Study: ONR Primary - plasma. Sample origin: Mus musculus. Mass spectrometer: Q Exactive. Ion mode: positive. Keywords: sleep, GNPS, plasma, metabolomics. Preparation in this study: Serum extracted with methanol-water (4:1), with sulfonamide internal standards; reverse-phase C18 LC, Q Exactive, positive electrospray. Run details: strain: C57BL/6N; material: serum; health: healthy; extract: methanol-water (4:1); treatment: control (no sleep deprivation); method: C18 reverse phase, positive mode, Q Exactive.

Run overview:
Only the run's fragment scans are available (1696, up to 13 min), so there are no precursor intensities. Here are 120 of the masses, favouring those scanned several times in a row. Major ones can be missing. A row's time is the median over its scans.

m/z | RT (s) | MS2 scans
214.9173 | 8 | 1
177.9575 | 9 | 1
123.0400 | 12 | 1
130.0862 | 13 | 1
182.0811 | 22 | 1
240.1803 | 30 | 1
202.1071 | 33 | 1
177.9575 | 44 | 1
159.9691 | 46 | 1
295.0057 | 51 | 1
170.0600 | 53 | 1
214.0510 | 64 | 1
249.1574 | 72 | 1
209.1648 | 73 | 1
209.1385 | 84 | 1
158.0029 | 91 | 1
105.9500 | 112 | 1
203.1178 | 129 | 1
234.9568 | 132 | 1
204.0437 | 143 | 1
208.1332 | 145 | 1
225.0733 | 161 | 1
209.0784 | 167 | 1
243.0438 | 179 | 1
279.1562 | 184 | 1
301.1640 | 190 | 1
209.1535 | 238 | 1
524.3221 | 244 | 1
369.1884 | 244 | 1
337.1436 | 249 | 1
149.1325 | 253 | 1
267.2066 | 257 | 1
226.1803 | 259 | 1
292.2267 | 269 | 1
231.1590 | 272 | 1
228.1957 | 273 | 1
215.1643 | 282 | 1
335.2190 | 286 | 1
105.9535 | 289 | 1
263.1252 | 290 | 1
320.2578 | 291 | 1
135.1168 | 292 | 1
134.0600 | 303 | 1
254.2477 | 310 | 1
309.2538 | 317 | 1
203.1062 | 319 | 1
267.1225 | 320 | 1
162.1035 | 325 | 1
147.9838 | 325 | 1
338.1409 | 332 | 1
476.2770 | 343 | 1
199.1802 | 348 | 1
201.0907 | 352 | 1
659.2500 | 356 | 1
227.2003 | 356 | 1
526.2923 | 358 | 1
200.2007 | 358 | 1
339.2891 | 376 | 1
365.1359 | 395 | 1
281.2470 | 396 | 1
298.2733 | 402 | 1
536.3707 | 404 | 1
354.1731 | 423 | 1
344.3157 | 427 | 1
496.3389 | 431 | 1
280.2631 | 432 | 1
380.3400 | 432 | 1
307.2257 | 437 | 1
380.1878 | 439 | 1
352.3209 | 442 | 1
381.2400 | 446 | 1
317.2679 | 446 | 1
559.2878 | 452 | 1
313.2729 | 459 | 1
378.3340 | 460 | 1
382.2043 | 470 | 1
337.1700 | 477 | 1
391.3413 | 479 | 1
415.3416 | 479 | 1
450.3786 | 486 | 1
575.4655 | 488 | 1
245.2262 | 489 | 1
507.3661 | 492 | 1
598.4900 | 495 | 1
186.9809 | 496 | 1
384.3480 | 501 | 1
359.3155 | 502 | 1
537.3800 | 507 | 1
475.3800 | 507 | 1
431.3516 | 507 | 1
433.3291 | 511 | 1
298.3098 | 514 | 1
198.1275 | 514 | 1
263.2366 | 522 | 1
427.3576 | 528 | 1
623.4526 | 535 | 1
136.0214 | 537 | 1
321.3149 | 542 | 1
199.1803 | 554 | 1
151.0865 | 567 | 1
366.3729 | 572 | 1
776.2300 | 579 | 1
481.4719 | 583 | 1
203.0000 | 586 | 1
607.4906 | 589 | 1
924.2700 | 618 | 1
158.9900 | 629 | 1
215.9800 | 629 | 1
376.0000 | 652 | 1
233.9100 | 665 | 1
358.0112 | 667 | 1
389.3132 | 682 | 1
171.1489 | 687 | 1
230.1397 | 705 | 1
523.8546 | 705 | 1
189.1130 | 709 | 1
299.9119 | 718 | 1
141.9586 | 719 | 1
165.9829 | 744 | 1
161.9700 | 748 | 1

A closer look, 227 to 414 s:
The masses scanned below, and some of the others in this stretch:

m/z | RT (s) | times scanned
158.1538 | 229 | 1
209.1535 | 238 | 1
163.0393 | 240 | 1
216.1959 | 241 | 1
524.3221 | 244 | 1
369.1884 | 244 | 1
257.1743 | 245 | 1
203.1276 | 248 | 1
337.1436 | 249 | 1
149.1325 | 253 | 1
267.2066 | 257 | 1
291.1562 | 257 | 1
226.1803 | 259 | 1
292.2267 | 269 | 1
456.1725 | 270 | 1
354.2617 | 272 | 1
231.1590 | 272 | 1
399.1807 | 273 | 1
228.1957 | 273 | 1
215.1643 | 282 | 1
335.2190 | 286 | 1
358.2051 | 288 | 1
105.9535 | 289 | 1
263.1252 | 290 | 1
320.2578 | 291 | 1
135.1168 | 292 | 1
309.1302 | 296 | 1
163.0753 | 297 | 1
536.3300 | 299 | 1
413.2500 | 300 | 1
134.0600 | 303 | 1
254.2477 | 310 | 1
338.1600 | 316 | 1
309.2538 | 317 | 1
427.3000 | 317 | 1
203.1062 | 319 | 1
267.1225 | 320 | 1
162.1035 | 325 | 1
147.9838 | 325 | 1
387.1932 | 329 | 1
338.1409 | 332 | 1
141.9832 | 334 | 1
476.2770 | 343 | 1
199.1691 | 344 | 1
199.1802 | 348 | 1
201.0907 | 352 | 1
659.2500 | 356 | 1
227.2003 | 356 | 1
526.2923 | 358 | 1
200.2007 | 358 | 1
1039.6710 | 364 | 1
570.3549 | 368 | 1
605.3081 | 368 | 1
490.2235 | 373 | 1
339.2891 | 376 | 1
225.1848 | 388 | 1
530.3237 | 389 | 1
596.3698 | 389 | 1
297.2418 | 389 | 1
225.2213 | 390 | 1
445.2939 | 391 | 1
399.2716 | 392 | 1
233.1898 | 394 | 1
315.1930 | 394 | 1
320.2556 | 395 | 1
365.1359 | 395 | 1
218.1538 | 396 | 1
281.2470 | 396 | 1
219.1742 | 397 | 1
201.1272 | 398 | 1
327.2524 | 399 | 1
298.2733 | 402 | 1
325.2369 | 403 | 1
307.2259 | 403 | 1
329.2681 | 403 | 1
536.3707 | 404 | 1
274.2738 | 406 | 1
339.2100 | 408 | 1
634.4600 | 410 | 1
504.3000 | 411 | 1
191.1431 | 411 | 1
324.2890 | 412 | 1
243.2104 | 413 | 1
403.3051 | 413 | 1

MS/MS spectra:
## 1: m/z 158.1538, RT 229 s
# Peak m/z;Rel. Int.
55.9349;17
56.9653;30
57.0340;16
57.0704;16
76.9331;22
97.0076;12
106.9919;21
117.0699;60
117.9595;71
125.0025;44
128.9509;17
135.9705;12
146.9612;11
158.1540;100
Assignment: Ion formula probably C9H20NO+. The call may need more than this one scan. Some main peaks are unassigned, so the spectrum may be mixed.

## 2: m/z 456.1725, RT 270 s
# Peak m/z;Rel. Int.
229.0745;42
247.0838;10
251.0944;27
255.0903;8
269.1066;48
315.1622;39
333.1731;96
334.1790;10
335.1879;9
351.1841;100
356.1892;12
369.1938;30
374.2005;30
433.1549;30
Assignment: Unknown.

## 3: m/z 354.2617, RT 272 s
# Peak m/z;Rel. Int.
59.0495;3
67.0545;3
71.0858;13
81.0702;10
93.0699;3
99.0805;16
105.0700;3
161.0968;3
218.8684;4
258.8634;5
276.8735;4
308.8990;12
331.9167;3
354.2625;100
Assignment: Fragments with one fitting formula: 105.0700 C8H9+, 99.0805 C6H11O+, 93.0699 C7H9+, 81.0702 C6H9+, 71.0858 C5H11+, 67.0545 C5H7+, 59.0495 C3H7O+.

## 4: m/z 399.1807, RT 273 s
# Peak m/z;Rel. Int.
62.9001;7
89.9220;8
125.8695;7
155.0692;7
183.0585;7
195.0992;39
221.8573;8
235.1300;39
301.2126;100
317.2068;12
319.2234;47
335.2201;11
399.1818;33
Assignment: Mass differences fit SO3 to 319.2234.

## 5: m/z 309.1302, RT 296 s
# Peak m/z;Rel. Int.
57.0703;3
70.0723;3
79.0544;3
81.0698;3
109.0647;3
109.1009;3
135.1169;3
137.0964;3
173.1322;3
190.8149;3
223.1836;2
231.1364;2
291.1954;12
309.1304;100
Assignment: Ion formula probably C14H22NaO6+. Another ion of the same compound would help confirm this. Confidence 0.64.
Annotated peaks:
  57.0703: C4H9+
  79.0544: C6H7+
  81.0698: C6H9+
  109.0647: C7H9O+
  109.1009: C8H13+
  135.1169: C10H15+ (C4H7NaO6 lost)
  137.0964: C9H13O+ (C5H9NaO5 lost)
  173.1322: C13H17+
  231.1364: C13H20NaO2+ (CH2O4 lost)
  309.1304: precursor

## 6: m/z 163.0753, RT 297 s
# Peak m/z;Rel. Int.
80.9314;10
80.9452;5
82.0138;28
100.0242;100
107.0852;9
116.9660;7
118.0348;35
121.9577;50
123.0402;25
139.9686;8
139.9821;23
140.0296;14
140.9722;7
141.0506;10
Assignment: Ion formula probably C10H11O2+. The call may need more than this one scan. Some main peaks are unassigned, so the spectrum may be mixed.

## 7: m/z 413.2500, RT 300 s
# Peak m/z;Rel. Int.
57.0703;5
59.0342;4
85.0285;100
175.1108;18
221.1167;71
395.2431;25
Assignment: Fragments with one fitting formula: 85.0285 C4H5O2+, 57.0703 C4H9+. Candidate ion formulas, none certain: C20H38NaO7+ 0.47.

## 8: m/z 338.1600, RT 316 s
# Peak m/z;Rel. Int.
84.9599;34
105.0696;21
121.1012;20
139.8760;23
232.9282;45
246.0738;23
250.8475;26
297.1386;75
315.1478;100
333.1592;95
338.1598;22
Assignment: Fragments with one fitting formula: 121.1012 C9H13+, 105.0696 C8H9+.

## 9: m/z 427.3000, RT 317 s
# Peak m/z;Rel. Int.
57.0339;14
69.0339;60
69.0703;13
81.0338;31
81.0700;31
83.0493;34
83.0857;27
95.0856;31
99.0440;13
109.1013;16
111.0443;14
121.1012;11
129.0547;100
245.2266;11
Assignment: Fragments with one fitting formula: 129.0547 C6H9O3+, 121.1012 C9H13+, 111.0443 C6H7O2+, 109.1013 C8H13+, 99.0440 C5H7O2+, 95.0856 C7H11+, 83.0857 C6H11+, 83.0493 C5H7O+, 81.0700 C6H9+, 81.0338 C5H5O+, 69.0703 C5H9+, 69.0339 C4H5O+, 57.0339 C3H5O+.

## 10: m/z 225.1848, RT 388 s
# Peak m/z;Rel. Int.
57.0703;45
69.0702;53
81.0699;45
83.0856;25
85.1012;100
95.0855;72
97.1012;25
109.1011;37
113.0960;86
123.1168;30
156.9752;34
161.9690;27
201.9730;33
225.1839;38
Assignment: Ion formula C14H25O2+; adduct and structure open. Confidence 0.99.
Annotated peaks:
  57.0703: C4H9+ (C10H16O2 lost)
  69.0702: C5H9+ (C9H16O2 lost)
  81.0699: C6H9+ (C8H16O2 lost)
  83.0856: C6H11+ (C8H14O2 lost)
  85.1012: C6H13+ (C8H12O2 lost)
  95.0855: C7H11+ (C7H14O2 lost)
  97.1012: C7H13+ (C7H12O2 lost)
  109.1011: C8H13+ (C6H12O2 lost)
  113.0960: C7H13O+ (C7H12O lost)
  123.1168: C9H15+ (C5H10O2 lost)
  225.1839: precursor

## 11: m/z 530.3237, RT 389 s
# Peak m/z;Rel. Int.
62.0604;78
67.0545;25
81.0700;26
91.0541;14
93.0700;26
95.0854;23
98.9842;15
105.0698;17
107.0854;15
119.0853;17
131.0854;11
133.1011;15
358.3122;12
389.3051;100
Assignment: Fragments are those of a lysophosphatidylethanolamine. Mass fits LPE 22:4, C27H48NO7P, as [M+H]+.
Annotated peaks:
  62.0604: C2H8NO+
  67.0545: C5H7+
  81.0700: C6H9+
  91.0541: C7H7+
  93.0700: C7H9+
  95.0854: C7H11+
  98.9842: H4O4P+
  105.0698: C8H9+
  107.0854: C8H11+
  119.0853: C9H11+
  131.0854: C10H11+
  133.1011: C10H13+
  389.3051: C25H41O3+ (C2H8NO4P lost)

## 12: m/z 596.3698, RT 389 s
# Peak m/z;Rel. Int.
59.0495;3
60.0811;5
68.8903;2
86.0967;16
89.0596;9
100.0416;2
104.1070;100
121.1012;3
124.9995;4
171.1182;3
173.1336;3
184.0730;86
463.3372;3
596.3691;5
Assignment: Level 3: LPC 24:6 | C32H54NO7P | [M+H]+. The chain is known only by its carbons and double bonds.
Annotated peaks:
  60.0811: C3H10N+
  86.0967: C5H12N+
  104.1070: C5H14NO+
  124.9995: C2H6O4P+
  184.0730: C5H15NO4P+
  596.3691: precursor

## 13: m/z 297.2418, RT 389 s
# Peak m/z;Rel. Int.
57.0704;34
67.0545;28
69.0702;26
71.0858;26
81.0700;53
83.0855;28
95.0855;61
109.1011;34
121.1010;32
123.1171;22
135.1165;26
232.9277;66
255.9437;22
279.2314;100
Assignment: Ion formula C18H33O3+; adduct and structure open. Confidence 1.00.
Annotated peaks:
  57.0704: C4H9+
  67.0545: C5H7+
  69.0702: C5H9+
  71.0858: C5H11+
  81.0700: C6H9+
  83.0855: C6H11+
  95.0855: C7H11+
  109.1011: C8H13+ (C10H20O3 lost)
  121.1010: C9H13+ (C9H20O3 lost)
  123.1171: C9H15+ (C9H18O3 lost)
  135.1165: C10H15+ (C8H18O3 lost)
  279.2314: C18H31O2+ (H2O lost)

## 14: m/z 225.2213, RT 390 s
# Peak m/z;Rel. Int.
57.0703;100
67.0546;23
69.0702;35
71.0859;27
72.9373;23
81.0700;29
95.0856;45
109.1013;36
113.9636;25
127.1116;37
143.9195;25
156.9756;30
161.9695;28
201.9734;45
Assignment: Ion formula C15H29O+; adduct and structure open. Confidence 1.00.
Annotated peaks:
  57.0703: C4H9+ (C11H20O lost)
  67.0546: C5H7+ (C10H22O lost)
  69.0702: C5H9+ (C10H20O lost)
  71.0859: C5H11+ (C10H18O lost)
  81.0700: C6H9+ (C9H20O lost)
  95.0856: C7H11+ (C8H18O lost)
  109.1013: C8H13+ (C7H16O lost)
  127.1116: C8H15O+ (C7H14 lost)

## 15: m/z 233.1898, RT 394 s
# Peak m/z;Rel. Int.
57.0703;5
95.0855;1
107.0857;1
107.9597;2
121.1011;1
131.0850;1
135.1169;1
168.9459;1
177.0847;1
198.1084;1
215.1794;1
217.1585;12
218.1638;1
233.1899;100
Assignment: Ion formula C16H25O+; adduct and structure open. Confidence 0.99.
Annotated peaks:
  57.0703: C4H9+ (C12H16O lost)
  95.0855: C7H11+ (C9H14O lost)
  107.0857: C8H11+ (C8H14O lost)
  121.1011: C9H13+ (C7H12O lost)
  131.0850: C10H11+ (C6H14O lost)
  135.1169: C10H15+ (C6H10O lost)
  215.1794: C16H23+ (H2O lost)
  217.1585: C15H21O+ (CH4 lost)
  233.1899: precursor

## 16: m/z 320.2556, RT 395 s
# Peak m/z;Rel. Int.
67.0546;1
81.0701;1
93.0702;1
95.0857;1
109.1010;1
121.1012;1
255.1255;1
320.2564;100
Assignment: Ion formula C18H35NNaO2+; adduct and structure open. Another ion of the same compound would help confirm this. Confidence 0.97.
Annotated peaks:
  67.0546: C5H7+
  81.0701: C6H9+
  93.0702: C7H9+
  95.0857: C7H11+
  109.1010: C8H13+
  121.1012: C9H13+
  320.2564: precursor

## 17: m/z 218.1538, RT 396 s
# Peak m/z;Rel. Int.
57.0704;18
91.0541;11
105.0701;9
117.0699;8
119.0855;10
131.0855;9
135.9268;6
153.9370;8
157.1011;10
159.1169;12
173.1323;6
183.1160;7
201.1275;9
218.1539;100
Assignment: Ion formula C14H20NO+; adduct and structure open. Confidence 0.99.
Annotated peaks:
  57.0704: C4H9+ (C10H11NO lost)
  91.0541: C7H7+ (C7H13NO lost)
  105.0701: C8H9+ (C6H11NO lost)
  117.0699: C9H9+ (C5H11NO lost)
  119.0855: C9H11+ (C5H9NO lost)
  131.0855: C10H11+ (C4H9NO lost)
  157.1011: C12H13+ (C2H7NO lost)
  159.1169: C12H15+ (C2H5NO lost)
  173.1323: C13H17+ (CH3NO lost)
  183.1160: C14H15+ (H2O + NH3 lost)
  201.1275: C14H17O+ (NH3 lost)
  218.1539: precursor

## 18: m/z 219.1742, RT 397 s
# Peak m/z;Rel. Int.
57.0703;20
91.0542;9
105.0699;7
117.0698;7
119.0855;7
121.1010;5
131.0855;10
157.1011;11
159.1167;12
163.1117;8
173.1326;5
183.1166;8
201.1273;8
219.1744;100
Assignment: Ion formula C15H23O+; adduct and structure open. Confidence 1.00.
Annotated peaks:
  57.0703: C4H9+ (C11H14O lost)
  91.0542: C7H7+ (C8H16O lost)
  105.0699: C8H9+ (C7H14O lost)
  117.0698: C9H9+ (C6H14O lost)
  119.0855: C9H11+ (C6H12O lost)
  121.1010: C9H13+ (C6H10O lost)
  131.0855: C10H11+ (C5H12O lost)
  157.1011: C12H13+
  159.1167: C12H15+ (C3H8O lost)
  163.1117: C11H15O+ (C4H8 lost)
  173.1326: C13H17+ (C2H6O lost)
  219.1744: precursor

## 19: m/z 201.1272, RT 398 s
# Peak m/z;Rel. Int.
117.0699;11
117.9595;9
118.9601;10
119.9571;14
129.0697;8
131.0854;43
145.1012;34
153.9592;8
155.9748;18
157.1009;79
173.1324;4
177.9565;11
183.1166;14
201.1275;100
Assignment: Ion formula C14H17O+; adduct and structure open. Confidence 0.99.
Annotated peaks:
  117.0699: C9H9+ (C5H8O lost)
  129.0697: C10H9+ (C4H8O lost)
  131.0854: C10H11+ (C4H6O lost)
  145.1012: C11H13+ (C3H4O lost)
  157.1009: C12H13+ (C2H4O lost)
  173.1324: C13H17+ (CO lost)
  183.1166: C14H15+ (H2O lost)
  201.1275: precursor
Structure candidates for C14H18O2 [M+H-H2O]+, most likely first:
  5-(2,3-dihydro-1H-inden-5-yl)pentanoic acid, O=C(O)CCCCc1ccc2c(c1)CCC2 (0.14)
  4-(5,6,7,8-tetrahydronaphthalen-2-yl)butanoic acid, O=C(O)CCCc1ccc2c(c1)CCCC2 (0.06)
  none of these (0.80)

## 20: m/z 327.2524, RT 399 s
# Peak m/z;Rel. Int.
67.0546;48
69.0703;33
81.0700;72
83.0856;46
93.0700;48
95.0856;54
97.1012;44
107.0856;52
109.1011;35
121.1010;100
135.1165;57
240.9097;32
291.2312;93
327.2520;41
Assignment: Ion formula C19H35O4+; adduct and structure open. Confidence 1.00.
Annotated peaks:
  67.0546: C5H7+
  69.0703: C5H9+
  81.0700: C6H9+
  83.0856: C6H11+
  93.0700: C7H9+
  95.0856: C7H11+
  97.1012: C7H13+
  107.0856: C8H11+
  109.1011: C8H13+
  121.1010: C9H13+
  135.1165: C10H15+ (C9H20O4 lost)
  291.2312: C19H31O2+ (2 H2O lost)
  327.2520: precursor

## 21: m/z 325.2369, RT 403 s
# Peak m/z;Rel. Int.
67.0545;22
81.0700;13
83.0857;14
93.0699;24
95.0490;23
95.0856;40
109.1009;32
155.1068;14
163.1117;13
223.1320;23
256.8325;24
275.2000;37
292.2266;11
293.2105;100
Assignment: Ion formula C19H33O4+; adduct and structure open. Confidence 1.00.
Annotated peaks:
  67.0545: C5H7+
  81.0700: C6H9+
  83.0857: C6H11+
  93.0699: C7H9+
  95.0490: C6H7O+
  95.0856: C7H11+
  109.1009: C8H13+
  155.1068: C9H15O2+ (C10H18O2 lost)
  163.1117: C11H15O+ (C8H18O3 lost)
  223.1320: C13H19O3+ (C6H14O lost)
  275.2000: C18H27O2+
  293.2105: C18H29O3+ (CH4O lost)

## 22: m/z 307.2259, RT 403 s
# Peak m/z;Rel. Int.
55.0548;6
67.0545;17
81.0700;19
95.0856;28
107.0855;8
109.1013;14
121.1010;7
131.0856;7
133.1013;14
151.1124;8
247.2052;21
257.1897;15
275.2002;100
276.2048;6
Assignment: Ion formula C19H31O3+; adduct and structure open. Confidence 1.00.
Annotated peaks:
  55.0548: C4H7+
  67.0545: C5H7+
  81.0700: C6H9+
  95.0856: C7H11+
  107.0855: C8H11+
  109.1013: C8H13+ (C11H18O3 lost)
  121.1010: C9H13+ (C10H18O3 lost)
  131.0856: C10H11+ (C9H20O3 lost)
  133.1013: C10H13+ (C9H18O3 lost)
  151.1124: C10H15O+ (C9H16O2 lost)
  247.2052: C17H27O+ (C2H4O2 lost)
  257.1897: C18H25O+
  275.2002: C18H27O2+ (CH4O lost)
Structure candidates for C19H30O3 [M+H]+, most likely first:
  CCC=CCC1=C(CCCCCCCC(=O)OC)CCC1=O (in silico) (0.08)
  CCCCC=CC1=C(CCCCCCC(=O)OC)C(=O)CC1 (0.05)
  CCCC=CC1=C(CCCCCCCC(=O)OC)C(=O)CC1 (0.05)
  none of these (0.82)

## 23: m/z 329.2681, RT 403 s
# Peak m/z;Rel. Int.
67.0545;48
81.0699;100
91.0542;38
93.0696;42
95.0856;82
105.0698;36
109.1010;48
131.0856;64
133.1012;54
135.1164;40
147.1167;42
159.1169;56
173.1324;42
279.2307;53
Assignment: Ion formula C19H37O4+; adduct and structure open. Confidence 0.99.
Annotated peaks:
  67.0545: C5H7+
  81.0699: C6H9+
  91.0542: C7H7+
  93.0696: C7H9+
  95.0856: C7H11+
  105.0698: C8H9+
  109.1010: C8H13+
  131.0856: C10H11+
  133.1012: C10H13+
  135.1164: C10H15+
  147.1167: C11H15+
  159.1169: C12H15+
  173.1324: C13H17+
  279.2307: C18H31O2+

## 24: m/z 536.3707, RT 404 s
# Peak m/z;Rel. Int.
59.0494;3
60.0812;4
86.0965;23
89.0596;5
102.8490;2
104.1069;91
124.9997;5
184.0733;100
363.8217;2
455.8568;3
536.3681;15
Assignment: Lipid: LPC 19:1 (C27H54NO7P, [M+H]+).
Annotated peaks:
  60.0812: C3H10N+
  86.0965: C5H12N+
  104.1069: C5H14NO+
  124.9997: C2H6O4P+
  184.0733: C5H15NO4P+
  536.3681: precursor

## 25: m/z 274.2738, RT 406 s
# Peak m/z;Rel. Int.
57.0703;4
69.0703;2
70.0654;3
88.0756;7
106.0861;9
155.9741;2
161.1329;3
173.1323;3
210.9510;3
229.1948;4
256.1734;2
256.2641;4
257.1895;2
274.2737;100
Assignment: Ion C16H36NO2+, likely [M+H]+ of C16H35NO2; structure open. Confidence 0.91.
Annotated peaks:
  57.0703: C4H9+
  69.0703: C5H9+
  70.0654: C4H8N+
  88.0756: C4H10NO+ (C12H26O lost)
  106.0861: C4H12NO2+ (C12H24 lost)
  256.2641: C16H34NO+ (H2O lost)
  274.2737: precursor
Structure candidates, most likely first:
  Lauryldiethanolamine, CCCCCCCCCCCCN(CCO)CCO as [M+H]+ (0.34)
  Palmitic acid, CCCCCCCCCCCCCCCC(=O)O as [M+NH4]+ (0.06)
  none of these (0.60)

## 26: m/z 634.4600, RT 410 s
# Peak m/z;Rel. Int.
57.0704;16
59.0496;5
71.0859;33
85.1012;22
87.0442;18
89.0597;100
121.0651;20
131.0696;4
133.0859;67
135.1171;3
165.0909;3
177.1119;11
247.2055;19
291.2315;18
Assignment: Fragments with one fitting formula: 133.0859 C6H13O3+, 121.0651 C8H9O+, 89.0597 C4H9O2+, 87.0442 C4H7O2+, 85.1012 C6H13+, 71.0859 C5H11+, 59.0496 C3H7O+, 57.0704 C4H9+.

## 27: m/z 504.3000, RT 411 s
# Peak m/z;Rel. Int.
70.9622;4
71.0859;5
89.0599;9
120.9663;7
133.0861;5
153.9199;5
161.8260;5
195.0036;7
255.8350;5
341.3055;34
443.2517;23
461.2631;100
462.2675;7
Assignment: Fragments with one fitting formula: 133.0861 C6H13O3+, 89.0599 C4H9O2+, 71.0859 C5H11+.

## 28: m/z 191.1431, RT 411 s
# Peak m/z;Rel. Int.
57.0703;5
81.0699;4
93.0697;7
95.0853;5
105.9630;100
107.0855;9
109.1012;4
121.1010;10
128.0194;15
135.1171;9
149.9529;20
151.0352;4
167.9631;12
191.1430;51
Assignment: Ion formula probably C13H19O+. Some main peaks are unassigned, so the spectrum may be mixed.

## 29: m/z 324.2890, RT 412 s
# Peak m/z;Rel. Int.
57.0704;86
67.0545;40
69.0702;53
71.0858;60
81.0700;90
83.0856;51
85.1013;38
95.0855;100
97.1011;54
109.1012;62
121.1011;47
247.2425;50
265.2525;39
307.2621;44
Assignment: Precursor ion composition C20H38NO2+; no structure assigned.
Annotated peaks:
  57.0704: C4H9+
  67.0545: C5H7+
  69.0702: C5H9+
  71.0858: C5H11+
  81.0700: C6H9+
  83.0856: C6H11+
  85.1013: C6H13+
  95.0855: C7H11+
  97.1011: C7H13+
  109.1012: C8H13+
  121.1011: C9H13+
  247.2425: C18H31+ (C2H7NO2 lost)
  265.2525: C18H33O+ (C2H5NO lost)
  307.2621: C20H35O2+ (NH3 lost)

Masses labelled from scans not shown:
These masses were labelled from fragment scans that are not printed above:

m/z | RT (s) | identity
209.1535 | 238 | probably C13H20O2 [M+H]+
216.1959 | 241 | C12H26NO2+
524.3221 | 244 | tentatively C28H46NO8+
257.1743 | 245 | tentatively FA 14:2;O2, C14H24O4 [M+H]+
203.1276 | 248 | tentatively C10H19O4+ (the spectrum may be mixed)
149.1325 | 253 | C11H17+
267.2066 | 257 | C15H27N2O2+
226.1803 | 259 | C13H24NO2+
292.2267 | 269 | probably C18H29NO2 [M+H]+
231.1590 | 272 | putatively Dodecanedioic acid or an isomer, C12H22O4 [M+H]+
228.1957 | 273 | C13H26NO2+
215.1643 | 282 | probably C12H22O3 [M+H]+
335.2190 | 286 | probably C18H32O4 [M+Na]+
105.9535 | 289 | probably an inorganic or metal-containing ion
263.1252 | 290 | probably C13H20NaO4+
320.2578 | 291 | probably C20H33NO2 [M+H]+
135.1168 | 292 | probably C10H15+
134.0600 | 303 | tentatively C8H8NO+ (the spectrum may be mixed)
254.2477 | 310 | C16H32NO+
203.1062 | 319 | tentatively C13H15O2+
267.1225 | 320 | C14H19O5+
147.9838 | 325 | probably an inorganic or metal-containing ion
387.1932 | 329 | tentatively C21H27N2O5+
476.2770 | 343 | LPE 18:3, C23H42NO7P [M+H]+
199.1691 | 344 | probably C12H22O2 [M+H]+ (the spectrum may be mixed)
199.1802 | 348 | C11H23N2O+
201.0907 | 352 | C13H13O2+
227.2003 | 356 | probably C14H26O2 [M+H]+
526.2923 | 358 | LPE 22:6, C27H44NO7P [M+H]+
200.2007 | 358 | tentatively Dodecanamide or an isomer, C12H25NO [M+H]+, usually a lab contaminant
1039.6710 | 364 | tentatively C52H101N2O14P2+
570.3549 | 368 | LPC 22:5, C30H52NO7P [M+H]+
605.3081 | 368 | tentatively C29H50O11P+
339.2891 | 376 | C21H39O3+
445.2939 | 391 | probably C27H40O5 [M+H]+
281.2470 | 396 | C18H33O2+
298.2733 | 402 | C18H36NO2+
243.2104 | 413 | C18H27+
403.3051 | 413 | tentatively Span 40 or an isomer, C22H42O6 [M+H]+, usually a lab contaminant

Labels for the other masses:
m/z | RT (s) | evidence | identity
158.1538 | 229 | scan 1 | tentatively C9H20NO+ (the spectrum may be mixed)
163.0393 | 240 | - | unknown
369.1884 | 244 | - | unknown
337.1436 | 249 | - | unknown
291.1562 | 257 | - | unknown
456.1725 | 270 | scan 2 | unknown
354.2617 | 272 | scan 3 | unknown
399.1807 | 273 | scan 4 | unknown
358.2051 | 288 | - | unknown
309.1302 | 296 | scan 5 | tentatively C14H22NaO6+
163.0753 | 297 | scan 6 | tentatively C10H11O2+ (the spectrum may be mixed)
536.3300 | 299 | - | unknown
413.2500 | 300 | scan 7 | unknown
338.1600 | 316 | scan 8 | unknown
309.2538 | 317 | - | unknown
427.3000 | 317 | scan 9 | unknown
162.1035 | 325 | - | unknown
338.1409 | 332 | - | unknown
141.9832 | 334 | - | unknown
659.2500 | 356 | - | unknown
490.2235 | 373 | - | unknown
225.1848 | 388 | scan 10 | C14H25O2+
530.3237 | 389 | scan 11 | LPE 22:4, C27H48NO7P [M+H]+
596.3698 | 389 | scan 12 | LPC 24:6, C32H54NO7P [M+H]+
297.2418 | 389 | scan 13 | C18H33O3+
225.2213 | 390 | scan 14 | C15H29O+
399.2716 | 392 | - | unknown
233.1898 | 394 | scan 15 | C16H25O+
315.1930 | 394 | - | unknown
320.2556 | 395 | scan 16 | probably C18H35NNaO2+
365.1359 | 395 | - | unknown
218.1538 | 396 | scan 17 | C14H20NO+
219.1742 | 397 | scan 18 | C15H23O+
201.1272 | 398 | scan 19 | C14H17O+
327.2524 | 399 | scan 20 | C19H35O4+
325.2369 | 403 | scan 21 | C19H33O4+
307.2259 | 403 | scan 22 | C19H31O3+
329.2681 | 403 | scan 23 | C19H37O4+
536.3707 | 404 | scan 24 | LPC 19:1, C27H54NO7P [M+H]+
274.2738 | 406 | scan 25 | probably C16H35NO2 [M+H]+
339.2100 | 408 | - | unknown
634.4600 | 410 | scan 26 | unknown
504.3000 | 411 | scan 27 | unknown
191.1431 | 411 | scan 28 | tentatively C13H19O+ (the spectrum may be mixed)
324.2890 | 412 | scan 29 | C20H38NO2+